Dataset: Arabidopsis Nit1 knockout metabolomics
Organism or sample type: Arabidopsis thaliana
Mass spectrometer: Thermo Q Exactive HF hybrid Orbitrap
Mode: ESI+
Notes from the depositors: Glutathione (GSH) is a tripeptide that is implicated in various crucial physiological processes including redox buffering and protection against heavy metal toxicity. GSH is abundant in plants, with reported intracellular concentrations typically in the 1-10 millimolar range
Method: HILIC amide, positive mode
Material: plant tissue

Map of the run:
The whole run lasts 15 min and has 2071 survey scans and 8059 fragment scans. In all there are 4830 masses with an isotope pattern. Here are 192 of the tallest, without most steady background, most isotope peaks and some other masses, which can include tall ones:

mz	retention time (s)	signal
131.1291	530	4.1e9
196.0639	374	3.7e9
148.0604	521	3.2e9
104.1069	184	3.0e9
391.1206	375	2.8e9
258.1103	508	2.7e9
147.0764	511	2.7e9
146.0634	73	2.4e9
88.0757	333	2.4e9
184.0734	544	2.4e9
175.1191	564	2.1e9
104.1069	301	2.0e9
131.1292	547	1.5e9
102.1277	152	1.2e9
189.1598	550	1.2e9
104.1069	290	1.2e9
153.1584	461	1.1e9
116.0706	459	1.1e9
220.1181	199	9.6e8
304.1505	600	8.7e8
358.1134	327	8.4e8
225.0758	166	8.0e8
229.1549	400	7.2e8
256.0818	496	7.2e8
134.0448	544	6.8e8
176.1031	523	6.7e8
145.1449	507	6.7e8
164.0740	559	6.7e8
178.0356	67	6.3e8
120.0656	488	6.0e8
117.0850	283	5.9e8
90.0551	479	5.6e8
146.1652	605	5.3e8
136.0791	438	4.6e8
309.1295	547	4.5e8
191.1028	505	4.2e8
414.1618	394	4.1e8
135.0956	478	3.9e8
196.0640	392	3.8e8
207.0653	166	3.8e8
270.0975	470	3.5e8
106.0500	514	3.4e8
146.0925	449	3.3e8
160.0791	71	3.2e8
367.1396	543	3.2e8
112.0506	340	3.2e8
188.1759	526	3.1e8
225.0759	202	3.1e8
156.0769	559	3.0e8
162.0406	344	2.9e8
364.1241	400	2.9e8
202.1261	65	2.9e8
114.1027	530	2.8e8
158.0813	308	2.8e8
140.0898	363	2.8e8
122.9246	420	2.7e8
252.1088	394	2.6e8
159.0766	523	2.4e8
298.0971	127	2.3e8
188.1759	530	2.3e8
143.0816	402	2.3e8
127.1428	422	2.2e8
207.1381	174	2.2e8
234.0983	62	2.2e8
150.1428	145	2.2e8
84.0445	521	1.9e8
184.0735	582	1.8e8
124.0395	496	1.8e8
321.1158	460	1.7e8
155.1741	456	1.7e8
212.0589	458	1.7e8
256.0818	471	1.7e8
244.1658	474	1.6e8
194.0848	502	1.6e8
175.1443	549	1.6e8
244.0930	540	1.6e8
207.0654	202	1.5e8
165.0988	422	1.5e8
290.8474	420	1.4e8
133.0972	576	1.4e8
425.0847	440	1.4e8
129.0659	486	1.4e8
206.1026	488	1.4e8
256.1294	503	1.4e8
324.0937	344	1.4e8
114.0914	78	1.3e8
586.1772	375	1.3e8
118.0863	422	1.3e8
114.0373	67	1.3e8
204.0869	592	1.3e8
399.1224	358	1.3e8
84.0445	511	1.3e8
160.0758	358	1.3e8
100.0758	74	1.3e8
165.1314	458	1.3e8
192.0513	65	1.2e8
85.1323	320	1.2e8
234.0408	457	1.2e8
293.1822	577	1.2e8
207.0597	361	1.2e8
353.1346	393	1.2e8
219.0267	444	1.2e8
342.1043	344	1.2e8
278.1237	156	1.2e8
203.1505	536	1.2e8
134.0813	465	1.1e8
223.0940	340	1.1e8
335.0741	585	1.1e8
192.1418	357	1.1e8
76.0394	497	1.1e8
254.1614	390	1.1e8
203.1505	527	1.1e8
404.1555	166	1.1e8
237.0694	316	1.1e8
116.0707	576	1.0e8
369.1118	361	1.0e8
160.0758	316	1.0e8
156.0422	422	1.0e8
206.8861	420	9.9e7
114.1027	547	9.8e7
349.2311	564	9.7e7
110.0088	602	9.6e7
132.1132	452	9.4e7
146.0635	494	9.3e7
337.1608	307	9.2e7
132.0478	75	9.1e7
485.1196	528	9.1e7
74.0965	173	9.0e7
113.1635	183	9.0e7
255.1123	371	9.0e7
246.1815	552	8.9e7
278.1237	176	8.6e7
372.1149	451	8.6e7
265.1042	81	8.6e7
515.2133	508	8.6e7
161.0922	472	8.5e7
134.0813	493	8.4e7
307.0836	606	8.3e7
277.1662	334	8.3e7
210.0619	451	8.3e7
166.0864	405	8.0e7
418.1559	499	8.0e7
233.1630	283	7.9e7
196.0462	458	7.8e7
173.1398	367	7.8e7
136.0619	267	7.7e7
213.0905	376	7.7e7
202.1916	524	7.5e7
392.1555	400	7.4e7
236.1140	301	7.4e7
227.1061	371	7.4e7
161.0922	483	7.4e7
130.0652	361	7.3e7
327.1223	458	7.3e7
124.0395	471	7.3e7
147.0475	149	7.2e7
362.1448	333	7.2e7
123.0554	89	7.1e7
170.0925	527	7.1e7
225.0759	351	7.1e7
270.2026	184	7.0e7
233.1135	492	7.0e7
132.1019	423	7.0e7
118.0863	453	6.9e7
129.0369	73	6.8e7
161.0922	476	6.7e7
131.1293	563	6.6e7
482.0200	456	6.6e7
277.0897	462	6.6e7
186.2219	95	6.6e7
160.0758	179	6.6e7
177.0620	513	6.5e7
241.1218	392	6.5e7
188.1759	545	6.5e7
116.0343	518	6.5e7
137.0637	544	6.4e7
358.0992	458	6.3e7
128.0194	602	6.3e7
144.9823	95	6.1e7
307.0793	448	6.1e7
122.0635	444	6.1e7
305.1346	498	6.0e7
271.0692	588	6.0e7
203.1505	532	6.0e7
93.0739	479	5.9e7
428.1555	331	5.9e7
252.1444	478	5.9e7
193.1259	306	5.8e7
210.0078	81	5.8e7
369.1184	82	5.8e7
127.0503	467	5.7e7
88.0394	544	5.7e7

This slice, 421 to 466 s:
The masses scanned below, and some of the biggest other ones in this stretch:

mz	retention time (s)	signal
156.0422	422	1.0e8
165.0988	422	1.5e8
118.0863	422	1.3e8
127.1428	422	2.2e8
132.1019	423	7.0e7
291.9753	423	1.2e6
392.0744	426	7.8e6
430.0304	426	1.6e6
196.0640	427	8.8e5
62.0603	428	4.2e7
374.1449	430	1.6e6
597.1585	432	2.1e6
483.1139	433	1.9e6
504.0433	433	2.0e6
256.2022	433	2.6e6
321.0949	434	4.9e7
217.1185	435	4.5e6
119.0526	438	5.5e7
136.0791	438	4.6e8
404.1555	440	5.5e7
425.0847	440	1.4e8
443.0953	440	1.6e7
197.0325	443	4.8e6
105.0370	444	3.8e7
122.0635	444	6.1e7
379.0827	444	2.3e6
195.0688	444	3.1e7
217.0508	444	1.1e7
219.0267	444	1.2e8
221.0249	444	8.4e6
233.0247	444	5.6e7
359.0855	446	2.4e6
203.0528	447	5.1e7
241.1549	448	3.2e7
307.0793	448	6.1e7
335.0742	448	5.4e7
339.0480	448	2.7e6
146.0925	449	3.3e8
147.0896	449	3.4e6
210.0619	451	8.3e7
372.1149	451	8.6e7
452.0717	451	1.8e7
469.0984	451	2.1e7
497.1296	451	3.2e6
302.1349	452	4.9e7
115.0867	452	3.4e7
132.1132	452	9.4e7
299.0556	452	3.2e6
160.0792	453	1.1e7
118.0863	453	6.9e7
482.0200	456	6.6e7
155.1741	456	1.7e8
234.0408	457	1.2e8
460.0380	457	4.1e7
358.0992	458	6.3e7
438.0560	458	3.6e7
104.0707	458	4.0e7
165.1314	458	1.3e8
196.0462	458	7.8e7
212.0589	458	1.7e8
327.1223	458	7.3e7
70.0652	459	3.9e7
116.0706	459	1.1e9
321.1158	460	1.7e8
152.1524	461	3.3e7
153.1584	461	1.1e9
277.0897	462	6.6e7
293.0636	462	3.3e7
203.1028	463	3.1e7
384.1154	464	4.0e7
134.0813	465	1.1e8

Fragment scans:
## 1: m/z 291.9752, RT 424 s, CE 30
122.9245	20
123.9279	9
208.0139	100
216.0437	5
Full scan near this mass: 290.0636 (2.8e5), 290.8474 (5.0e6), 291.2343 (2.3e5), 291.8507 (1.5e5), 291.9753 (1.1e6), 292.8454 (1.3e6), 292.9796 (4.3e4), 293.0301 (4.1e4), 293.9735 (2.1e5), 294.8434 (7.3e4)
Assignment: Reads as inorganic or metal-containing ion. This scan alone may not settle the call.

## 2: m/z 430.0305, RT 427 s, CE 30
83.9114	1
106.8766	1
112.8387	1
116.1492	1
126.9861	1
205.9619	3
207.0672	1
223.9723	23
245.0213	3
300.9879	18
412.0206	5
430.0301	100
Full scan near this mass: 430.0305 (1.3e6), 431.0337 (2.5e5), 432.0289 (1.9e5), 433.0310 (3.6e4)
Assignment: Reads as inorganic or metal-containing ion.

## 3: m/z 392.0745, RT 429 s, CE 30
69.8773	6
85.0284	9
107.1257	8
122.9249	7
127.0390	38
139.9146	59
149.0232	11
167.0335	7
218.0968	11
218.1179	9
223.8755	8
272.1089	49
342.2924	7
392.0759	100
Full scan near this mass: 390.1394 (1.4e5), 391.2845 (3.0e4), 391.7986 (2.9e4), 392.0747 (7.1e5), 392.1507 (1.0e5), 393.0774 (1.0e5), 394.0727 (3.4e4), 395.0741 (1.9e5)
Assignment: Reads as inorganic or metal-containing ion. This scan alone may not settle the call.

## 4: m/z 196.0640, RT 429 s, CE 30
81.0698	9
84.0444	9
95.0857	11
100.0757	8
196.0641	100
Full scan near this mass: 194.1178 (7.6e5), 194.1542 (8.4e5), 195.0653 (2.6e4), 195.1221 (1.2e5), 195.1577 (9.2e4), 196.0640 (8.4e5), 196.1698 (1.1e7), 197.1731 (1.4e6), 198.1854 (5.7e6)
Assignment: Tentative composition C6H14NO4S+. The spectrum may be mixed.
Peaks:
  196.0641 precursor
  100.0757 C5H10NO+ (CH4O3S lost)
  84.0444 C4H6NO+
  81.0698 C6H9+

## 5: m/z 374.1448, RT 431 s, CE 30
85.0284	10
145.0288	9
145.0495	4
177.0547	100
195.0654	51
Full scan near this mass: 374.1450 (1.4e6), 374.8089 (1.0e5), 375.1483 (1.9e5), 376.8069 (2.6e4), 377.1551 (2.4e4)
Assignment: [M+NH4]+ of C16H20O9; a weak lead is COc1cc(C=CC(=O)O)ccc1OC1OC(CO)C(O)C(O)C1O or something close to it. Likely class: Organooxygen compounds.
Peaks:
  195.0654 C10H11O4+
  177.0547 C10H9O3+
  145.0495 C6H9O4+
  145.0288 C9H5O2+
  85.0284 C4H5O2+

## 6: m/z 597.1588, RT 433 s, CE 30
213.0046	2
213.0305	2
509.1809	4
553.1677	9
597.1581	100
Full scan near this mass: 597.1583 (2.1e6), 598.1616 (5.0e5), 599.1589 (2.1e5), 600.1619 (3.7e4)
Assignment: Ion C25H34KO14+, likely [M+K]+ of C25H34O14; structure open. This ion alone may not settle the call.
Peaks:
  597.1581 precursor
  553.1677 C24H34KO12+ (CO2 lost)
  213.0305 C11H10KO2+

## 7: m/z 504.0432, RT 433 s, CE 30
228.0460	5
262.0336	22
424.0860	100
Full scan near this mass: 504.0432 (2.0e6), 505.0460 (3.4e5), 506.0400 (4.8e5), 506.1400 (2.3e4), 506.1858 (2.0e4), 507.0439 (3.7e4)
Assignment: Tentatively (Methylsulfinyl)hexyl glucosinolate, C[S+]([O-])CCCCCCC(=NOS(=O)(=O)O)SC1OC(CO)C(O)C(O)C1O (C14H27NO10S3, [M+K]+). Likely class: Organooxygen compounds. This ion alone may not settle the call.
Peaks:
  424.0860 C14H27KNO7S2+ (SO3 lost)
  262.0336 C8H17KNO2S2+
  228.0460 C8H15KNO2S+

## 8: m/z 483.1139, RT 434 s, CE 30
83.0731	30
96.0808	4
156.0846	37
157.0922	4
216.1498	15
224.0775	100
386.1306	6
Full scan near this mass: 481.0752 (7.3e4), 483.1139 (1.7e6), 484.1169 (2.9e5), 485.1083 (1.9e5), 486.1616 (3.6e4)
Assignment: Comes out with scan 7, and together they fit one molecule, C14H27NO10S3, as [M+K]+ there and [M+NH4]+ here. Tentatively (Methylsulfinyl)hexyl glucosinolate, C[S+]([O-])CCCCCCC(=NOS(=O)(=O)O)SC1OC(CO)C(O)C(O)C1O (C14H27NO10S3, [M+NH4]+). Likely class: Organooxygen compounds.
Possible structures for C14H27NO10S3 [M+NH4]+ (probability):
  (Methylsulfinyl)hexyl glucosinolate, C[S+]([O-])CCCCCCC(=NOS(=O)(=O)O)SC1OC(CO)C(O)C(O)C1O, p=63%
  something else, p=37%
Peaks:
  386.1306 C14H28NO7S2+ (H3NO3S lost)
  156.0846 C8H14NS+

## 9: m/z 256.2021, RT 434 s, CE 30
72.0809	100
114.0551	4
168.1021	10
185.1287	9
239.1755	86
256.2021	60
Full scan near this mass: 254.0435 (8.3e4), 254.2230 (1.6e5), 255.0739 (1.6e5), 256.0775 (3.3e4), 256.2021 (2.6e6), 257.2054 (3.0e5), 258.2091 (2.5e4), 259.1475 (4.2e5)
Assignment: Ion C13H26N3O2+, likely [M+H]+ of C13H25N3O2; structure open.
Peaks:
  256.2021 precursor
  239.1755 C13H23N2O2+ (NH3 lost)
  185.1287 C9H17N2O2+ (C4H9N lost)
  168.1021 C9H14NO2+ (C4H12N2 lost)
  114.0551 C5H8NO2+
  72.0809 C4H10N+

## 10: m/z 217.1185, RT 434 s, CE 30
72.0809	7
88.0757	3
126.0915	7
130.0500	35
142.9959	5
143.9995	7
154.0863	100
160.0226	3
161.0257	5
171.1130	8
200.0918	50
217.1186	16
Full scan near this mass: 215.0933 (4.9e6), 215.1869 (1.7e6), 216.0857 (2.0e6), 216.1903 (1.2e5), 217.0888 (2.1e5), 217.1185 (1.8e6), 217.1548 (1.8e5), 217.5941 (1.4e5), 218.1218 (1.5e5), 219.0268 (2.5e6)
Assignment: Ion C9H17N2O4+, likely [M+H]+ of C9H16N2O4; structure open. Likely class: Carboxylic acids and derivatives.
Possible structures for C9H16N2O4 [M+H]+ (probability):
  CC(=O)C(C)NC(CCC(N)=O)C(=O)O (in silico), p=15%
  5-amino-2-morpholin-4-yl-5-oxopentanoic acid, NC(=O)CCC(C(=O)O)N1CCOCC1, p=13%
  something else, p=72%
Peaks:
  217.1186 precursor
  200.0918 C9H14NO4+ (NH3 lost)
  171.1130 C8H15N2O2+ (CH2O2 lost)
  154.0863 C8H12NO2+ (CH5NO2 lost)
  130.0500 C5H8NO3+ (C4H9NO lost)
  126.0915 C7H12NO+ (C2H5NO3 lost)
  72.0809 C4H10N+

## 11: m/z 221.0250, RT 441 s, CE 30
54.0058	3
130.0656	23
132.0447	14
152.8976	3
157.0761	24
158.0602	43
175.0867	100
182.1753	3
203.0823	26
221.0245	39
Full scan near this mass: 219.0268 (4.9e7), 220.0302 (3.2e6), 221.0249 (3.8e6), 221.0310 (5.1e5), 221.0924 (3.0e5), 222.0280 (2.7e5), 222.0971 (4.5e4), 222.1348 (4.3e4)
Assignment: No annotation.

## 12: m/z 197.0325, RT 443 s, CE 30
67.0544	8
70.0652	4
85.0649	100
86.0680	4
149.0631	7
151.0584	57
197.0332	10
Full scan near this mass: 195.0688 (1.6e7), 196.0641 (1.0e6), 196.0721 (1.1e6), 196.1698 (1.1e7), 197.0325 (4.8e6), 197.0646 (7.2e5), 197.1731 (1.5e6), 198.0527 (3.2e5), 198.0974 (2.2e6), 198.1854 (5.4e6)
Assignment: Likely 1-(1H-imidazol-4-yl)propane-1,2,3-triol, OCC(O)C(O)c1c[nH]cn1 (C6H10N2O3, [M+K]+). Likely class: Azoles. This ion alone may not settle the call.
Peaks:
  197.0332 precursor
  85.0649 C5H9O+
  70.0652 C4H8N+
  67.0544 C5H7+

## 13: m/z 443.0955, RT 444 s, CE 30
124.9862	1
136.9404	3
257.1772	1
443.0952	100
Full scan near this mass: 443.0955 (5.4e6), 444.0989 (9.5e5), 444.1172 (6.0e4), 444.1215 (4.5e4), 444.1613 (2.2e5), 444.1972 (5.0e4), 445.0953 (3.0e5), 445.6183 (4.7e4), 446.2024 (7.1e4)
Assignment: The ion is C17H24KO11+. This ion alone may not settle the call.

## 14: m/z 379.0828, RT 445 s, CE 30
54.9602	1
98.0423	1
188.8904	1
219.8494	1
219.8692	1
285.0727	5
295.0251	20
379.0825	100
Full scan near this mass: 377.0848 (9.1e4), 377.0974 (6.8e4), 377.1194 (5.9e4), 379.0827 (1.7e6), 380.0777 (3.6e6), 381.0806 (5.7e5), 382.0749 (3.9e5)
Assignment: Candidate ion formulas, none certain: C22H19O2S2+ 0.45.

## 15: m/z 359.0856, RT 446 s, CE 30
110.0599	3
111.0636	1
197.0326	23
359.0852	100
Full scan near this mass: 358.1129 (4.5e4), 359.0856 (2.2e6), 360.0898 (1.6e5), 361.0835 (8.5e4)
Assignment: Neutral losses: C6H10O5 to 197.0326. Low-mass fragments fit 110.0599 C6H8NO+. Candidate ion formulas, none certain: C10H20N2O10P+ 0.21.

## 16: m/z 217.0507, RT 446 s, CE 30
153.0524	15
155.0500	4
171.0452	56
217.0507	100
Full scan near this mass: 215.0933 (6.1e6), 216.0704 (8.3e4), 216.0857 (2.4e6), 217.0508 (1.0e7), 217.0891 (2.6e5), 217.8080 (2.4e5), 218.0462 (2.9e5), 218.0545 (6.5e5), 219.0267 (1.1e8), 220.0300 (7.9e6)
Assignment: Tentative composition C7H14NaO4S+.
Peaks:
  217.0507 precursor
  171.0452 C6H12NaO2S+ (CH2O2 lost)
  155.0500 C6H12NaOS+ (CH2O3 lost)
  153.0524 C6H10NaO3+ (CH4OS lost)

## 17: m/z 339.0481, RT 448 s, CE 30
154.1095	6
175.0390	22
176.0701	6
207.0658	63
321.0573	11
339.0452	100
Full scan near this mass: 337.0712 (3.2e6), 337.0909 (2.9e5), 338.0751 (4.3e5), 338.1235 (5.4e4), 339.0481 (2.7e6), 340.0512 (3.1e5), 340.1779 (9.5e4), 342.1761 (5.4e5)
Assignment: Candidate ion formulas, none certain: C16H12NaO7+ 0.18; C13H16KO8+ 0.11.

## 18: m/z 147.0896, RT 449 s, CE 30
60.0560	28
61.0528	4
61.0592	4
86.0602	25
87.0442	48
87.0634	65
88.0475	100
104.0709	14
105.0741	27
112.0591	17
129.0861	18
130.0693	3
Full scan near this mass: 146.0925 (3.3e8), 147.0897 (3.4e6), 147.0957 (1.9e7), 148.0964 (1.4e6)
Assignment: Low-mass fragments fit 104.0709 C4H10NO2+, 87.0442 C4H7O2+, 86.0602 C4H8NO+. The spectrum may be mixed.

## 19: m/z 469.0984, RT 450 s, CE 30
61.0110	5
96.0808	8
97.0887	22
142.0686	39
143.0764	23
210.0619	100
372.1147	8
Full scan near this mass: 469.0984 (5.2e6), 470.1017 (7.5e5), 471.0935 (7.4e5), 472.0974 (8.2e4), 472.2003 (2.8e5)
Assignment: Likely (Methylsulfinyl)pentyl glucosinolate, C[S+]([O-])CCCCCC(=NOS(=O)(=O)O)SC1OC(CO)C(O)C(O)C1O (C13H25NO10S3, [M+NH4]+). Likely class: Organooxygen compounds.
Possible structures for C13H25NO10S3 [M+NH4]+ (probability):
  (Methylsulfinyl)pentyl glucosinolate, C[S+]([O-])CCCCCC(=NOS(=O)(=O)O)SC1OC(CO)C(O)C(O)C1O, p=79%
  something else, p=21%
Peaks:
  372.1147 C13H26NO7S2+ from *ON=C(CCCCC[S+](C)[O-])SC1OC(CO)C(O)C(O)C1O
  142.0686 C7H12NS+
  96.0808 C6H10N+
  61.0110 C2H5S+

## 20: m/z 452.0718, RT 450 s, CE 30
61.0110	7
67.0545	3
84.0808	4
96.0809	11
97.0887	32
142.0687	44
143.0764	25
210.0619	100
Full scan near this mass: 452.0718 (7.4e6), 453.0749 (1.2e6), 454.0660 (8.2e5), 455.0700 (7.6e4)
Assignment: Elutes with scan 19, and the two masses fit one molecule, C13H25NO10S3, as [M+NH4]+ there and [M+H]+ here. Likely (Methylsulfinyl)pentyl glucosinolate, C[S+]([O-])CCCCCC(=NOS(=O)(=O)O)SC1OC(CO)C(O)C(O)C1O (C13H25NO10S3, [M+H]+). Likely class: Organooxygen compounds.
Possible structures for C13H25NO10S3 [M+H]+ (probability):
  (Methylsulfinyl)pentyl glucosinolate, C[S+]([O-])CCCCCC(=NOS(=O)(=O)O)SC1OC(CO)C(O)C(O)C1O, p=87%
  something else, p=13%
Peaks:
  142.0687 C7H12NS+
  96.0809 C6H10N+
  61.0110 C2H5S+

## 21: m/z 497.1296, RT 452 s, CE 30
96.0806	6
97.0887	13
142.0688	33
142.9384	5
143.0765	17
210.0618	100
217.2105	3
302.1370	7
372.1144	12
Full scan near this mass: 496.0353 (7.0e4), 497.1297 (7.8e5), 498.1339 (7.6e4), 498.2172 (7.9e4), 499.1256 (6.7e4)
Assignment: Low-mass fragments fit 96.0806 C6H10N+. Candidate ion formulas, none certain: C24H22FN4O5S+ 0.08.

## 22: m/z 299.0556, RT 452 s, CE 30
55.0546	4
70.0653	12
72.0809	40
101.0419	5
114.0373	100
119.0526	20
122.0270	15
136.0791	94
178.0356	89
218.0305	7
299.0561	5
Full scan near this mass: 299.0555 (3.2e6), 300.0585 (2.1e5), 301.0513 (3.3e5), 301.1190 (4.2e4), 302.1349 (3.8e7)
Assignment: Tentatively Sulforaphane-cysteine, C[S+]([O-])CCCCNC(=S)SCC(N)C(=O)O (C9H18N2O3S3, [M+H]+). Likely class: Carboxylic acids and derivatives.
Possible structures for C9H18N2O3S3 [M+H]+ (probability):
  Sulforaphane-cysteine, C[S+]([O-])CCCCNC(=S)SCC(N)C(=O)O, p=53%
  something else, p=47%
Peaks:
  299.0561 precursor
  218.0305 C8H12NO2S2+
  178.0356 C6H12NOS2+
  136.0791 C5H14NOS+
  122.0270 C3H8NO2S+
  119.0526 C5H11OS+
  114.0373 C5H8NS+
  101.0419 C5H9S+
  72.0809 C4H10N+
  70.0653 C4H8N+
  55.0546 C4H7+

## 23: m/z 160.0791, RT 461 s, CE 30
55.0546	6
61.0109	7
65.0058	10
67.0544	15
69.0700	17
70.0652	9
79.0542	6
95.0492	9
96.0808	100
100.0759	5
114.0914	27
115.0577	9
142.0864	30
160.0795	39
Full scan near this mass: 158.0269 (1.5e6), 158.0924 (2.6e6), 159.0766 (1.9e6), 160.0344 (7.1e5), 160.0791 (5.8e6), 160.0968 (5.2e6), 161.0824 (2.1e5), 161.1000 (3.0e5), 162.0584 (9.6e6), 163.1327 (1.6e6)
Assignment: Ion C7H14NOS+, likely [M+H]+ of C7H13NOS; structure open. The spectrum may be mixed.
Possible structures for C7H13NOS [M+H]+ (probability):
  6-methylsulfinylhexanenitrile, C[S+]([O-])CCCCCC#N, p=40%
  6-(methylthio)hexanenitrile oxide, CSCCCCCC#[N+][O-], p=9%
  something else, p=51%
Peaks:
  160.0795 precursor
  115.0577 C6H11S+ (CH3NO lost)
  114.0914 C6H12NO+ (CH2S lost)
  100.0759 C5H10NO+ (C2H4S lost)
  96.0808 C6H10N+ (CH4OS lost)
  95.0492 C6H7O+
  79.0542 C6H7+
  70.0652 C4H8N+ (C3H6OS lost)
  69.0700 C5H9+ (C2H5NOS lost)
  67.0544 C5H7+ (C2H7NOS lost)
  65.0058 CH5OS+ (C6H9N lost)
  61.0109 C2H5S+ (C5H9NO lost)
  55.0546 C4H7+

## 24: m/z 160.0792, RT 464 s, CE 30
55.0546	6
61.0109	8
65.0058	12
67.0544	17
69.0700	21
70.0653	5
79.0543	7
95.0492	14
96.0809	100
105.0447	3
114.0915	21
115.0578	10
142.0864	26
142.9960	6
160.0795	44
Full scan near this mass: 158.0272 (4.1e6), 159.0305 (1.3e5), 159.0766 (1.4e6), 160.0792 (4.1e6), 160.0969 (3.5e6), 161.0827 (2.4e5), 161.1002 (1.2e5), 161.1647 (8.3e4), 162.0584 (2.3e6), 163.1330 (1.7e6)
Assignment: Ion C7H14NOS+, likely [M+H]+ of C7H13NOS; structure open.
Possible structures for C7H13NOS [M+H]+ (probability):
  6-methylsulfinylhexanenitrile, C[S+]([O-])CCCCCC#N, p=40%
  6-(methylthio)hexanenitrile oxide, CSCCCCCC#[N+][O-], p=9%
  something else, p=51%
Peaks:
  160.0795 precursor
  115.0578 C6H11S+ (CH3NO lost)
  114.0915 C6H12NO+ (CH2S lost)
  96.0809 C6H10N+ (CH4OS lost)
  95.0492 C6H7O+
  79.0543 C6H7+
  70.0653 C4H8N+ (C3H6OS lost)
  69.0700 C5H9+ (C2H5NOS lost)
  67.0544 C5H7+ (C2H7NOS lost)
  65.0058 CH5OS+ (C6H9N lost)
  61.0109 C2H5S+ (C5H9NO lost)
  55.0546 C4H7+

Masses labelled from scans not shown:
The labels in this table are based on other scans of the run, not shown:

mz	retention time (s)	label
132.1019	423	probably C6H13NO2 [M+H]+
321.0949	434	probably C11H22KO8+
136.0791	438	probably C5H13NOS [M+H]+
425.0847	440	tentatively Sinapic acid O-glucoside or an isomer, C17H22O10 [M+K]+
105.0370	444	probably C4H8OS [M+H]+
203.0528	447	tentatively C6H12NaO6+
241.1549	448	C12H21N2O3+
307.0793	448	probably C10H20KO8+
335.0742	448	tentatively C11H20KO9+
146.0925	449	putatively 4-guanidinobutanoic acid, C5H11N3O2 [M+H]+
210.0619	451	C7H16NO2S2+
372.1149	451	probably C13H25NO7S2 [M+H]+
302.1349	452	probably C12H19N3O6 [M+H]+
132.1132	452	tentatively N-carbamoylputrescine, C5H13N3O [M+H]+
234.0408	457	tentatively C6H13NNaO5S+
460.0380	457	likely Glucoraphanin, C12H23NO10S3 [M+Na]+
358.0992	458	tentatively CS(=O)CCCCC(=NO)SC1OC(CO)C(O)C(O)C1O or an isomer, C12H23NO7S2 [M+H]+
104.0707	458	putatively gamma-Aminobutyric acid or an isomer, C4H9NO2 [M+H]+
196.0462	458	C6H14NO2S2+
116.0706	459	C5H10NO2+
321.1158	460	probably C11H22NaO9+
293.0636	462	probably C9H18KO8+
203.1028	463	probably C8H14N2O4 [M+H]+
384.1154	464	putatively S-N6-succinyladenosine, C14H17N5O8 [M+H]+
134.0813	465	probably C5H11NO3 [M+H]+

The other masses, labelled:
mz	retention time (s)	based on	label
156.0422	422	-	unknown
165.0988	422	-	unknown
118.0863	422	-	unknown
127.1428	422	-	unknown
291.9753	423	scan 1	probably an inorganic or metal-containing ion
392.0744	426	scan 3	probably an inorganic or metal-containing ion
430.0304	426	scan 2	probably an inorganic or metal-containing ion
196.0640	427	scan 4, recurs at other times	tentatively C6H14NO4S+ (the spectrum may be mixed) (perhaps background, or a peak's tail)
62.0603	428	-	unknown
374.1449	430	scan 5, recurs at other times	tentatively COc1cc(C=CC(=O)O)ccc1OC1OC(CO)C(O)C(O)C1O or an isomer, C16H20O9 [M+NH4]+ (perhaps background, or a peak's tail)
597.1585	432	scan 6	probably C25H34O14 [M+K]+
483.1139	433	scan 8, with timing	probably [M+NH4]+ of the molecule that gives 504.0433 (tentatively (Methylsulfinyl)hexyl glucosinolate)
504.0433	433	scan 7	tentatively (Methylsulfinyl)hexyl glucosinolate, C14H27NO10S3 [M+K]+
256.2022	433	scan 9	probably C13H25N3O2 [M+H]+
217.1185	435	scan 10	probably C9H16N2O4 [M+H]+
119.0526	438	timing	probably [M+H-NH3]+ of the molecule that gives 136.0791 (C5H13NOS)
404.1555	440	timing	probably [M+NH4]+ of the molecule that gives 425.0847 (tentatively Sinapic acid O-glucoside or an isomer)
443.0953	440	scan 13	probably C17H24KO11+
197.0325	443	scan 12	likely 1-(1H-imidazol-4-yl)propane-1,2,3-triol, C6H10N2O3 [M+K]+
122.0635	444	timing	probably [M+NH4]+ of the molecule that gives 105.0370 (C4H8OS)
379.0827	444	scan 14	unknown
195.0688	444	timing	probably [M+H]+ of the molecule that gives 217.0508 (tentatively C7H14O4S)
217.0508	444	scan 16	tentatively C7H14NaO4S+, which with 195.0688 and 233.0247 fits [M+Na]+ of C7H14O4S
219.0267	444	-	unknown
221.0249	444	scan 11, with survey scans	probably an isotope peak of 219.0267
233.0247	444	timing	probably [M+K]+ of the molecule that gives 217.0508 (tentatively C7H14O4S)
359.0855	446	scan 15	unknown
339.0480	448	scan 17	unknown
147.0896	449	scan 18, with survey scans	probably an isotope peak of 146.0925
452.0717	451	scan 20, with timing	probably [M+H]+ of the molecule that gives 469.0984 (likely (Methylsulfinyl)pentyl glucosinolate)
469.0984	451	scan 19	likely (Methylsulfinyl)pentyl glucosinolate, C13H25NO10S3 [M+NH4]+
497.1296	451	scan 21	unknown
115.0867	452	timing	probably [M+H-NH3]+ of the molecule that gives 132.1132 (tentatively N-carbamoylputrescine)
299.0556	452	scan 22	tentatively Sulforaphane-cysteine, C9H18N2O3S3 [M+H]+
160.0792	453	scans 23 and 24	probably C7H13NOS [M+H]+ (the spectrum may be mixed)
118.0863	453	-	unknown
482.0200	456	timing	probably [M+2Na-H]+ of the molecule that gives 460.0380 (likely Glucoraphanin)
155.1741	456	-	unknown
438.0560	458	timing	probably [M+H]+ of the molecule that gives 460.0380 (likely Glucoraphanin)
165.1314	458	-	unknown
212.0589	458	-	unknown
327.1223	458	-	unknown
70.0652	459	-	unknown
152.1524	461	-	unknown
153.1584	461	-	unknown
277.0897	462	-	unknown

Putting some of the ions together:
- At 433 s, 2 masses probably come from one molecule, tentatively (Methylsulfinyl)hexyl glucosinolate (C14H27NO10S3): 504.0433 [M+K]+ and 483.1139 [M+NH4]+.
- At 438 s, 2 masses probably come from one molecule, C5H13NOS: 136.0791 [M+H]+ and 119.0526 [M+H-NH3]+.
- At 440 s, 2 masses probably come from one molecule, tentatively Sinapic acid O-glucoside or an isomer (C17H22O10): 425.0847 [M+K]+ and 404.1555 [M+NH4]+.
- At 444 s, 2 masses probably come from one molecule, C4H8OS: 105.0370 [M+H]+ and 122.0635 [M+NH4]+.
- At 444 s, 3 masses probably come from one molecule, C7H14O4S: 217.0508 [M+Na]+, 195.0688 [M+H]+ and 233.0247 [M+K]+.
- At 451 s, 2 masses probably come from one molecule, likely (Methylsulfinyl)pentyl glucosinolate (C13H25NO10S3): 469.0984 [M+NH4]+ and 452.0717 [M+H]+.
- At 452 s, 2 masses probably come from one molecule, tentatively N-carbamoylputrescine (C5H13N3O): 132.1132 [M+H]+ and 115.0867 [M+H-NH3]+.
- At 457 s, 3 masses probably come from one molecule, likely Glucoraphanin (C12H23NO10S3): 460.0380 [M+Na]+, 438.0560 [M+H]+ and 482.0200 [M+2Na-H]+.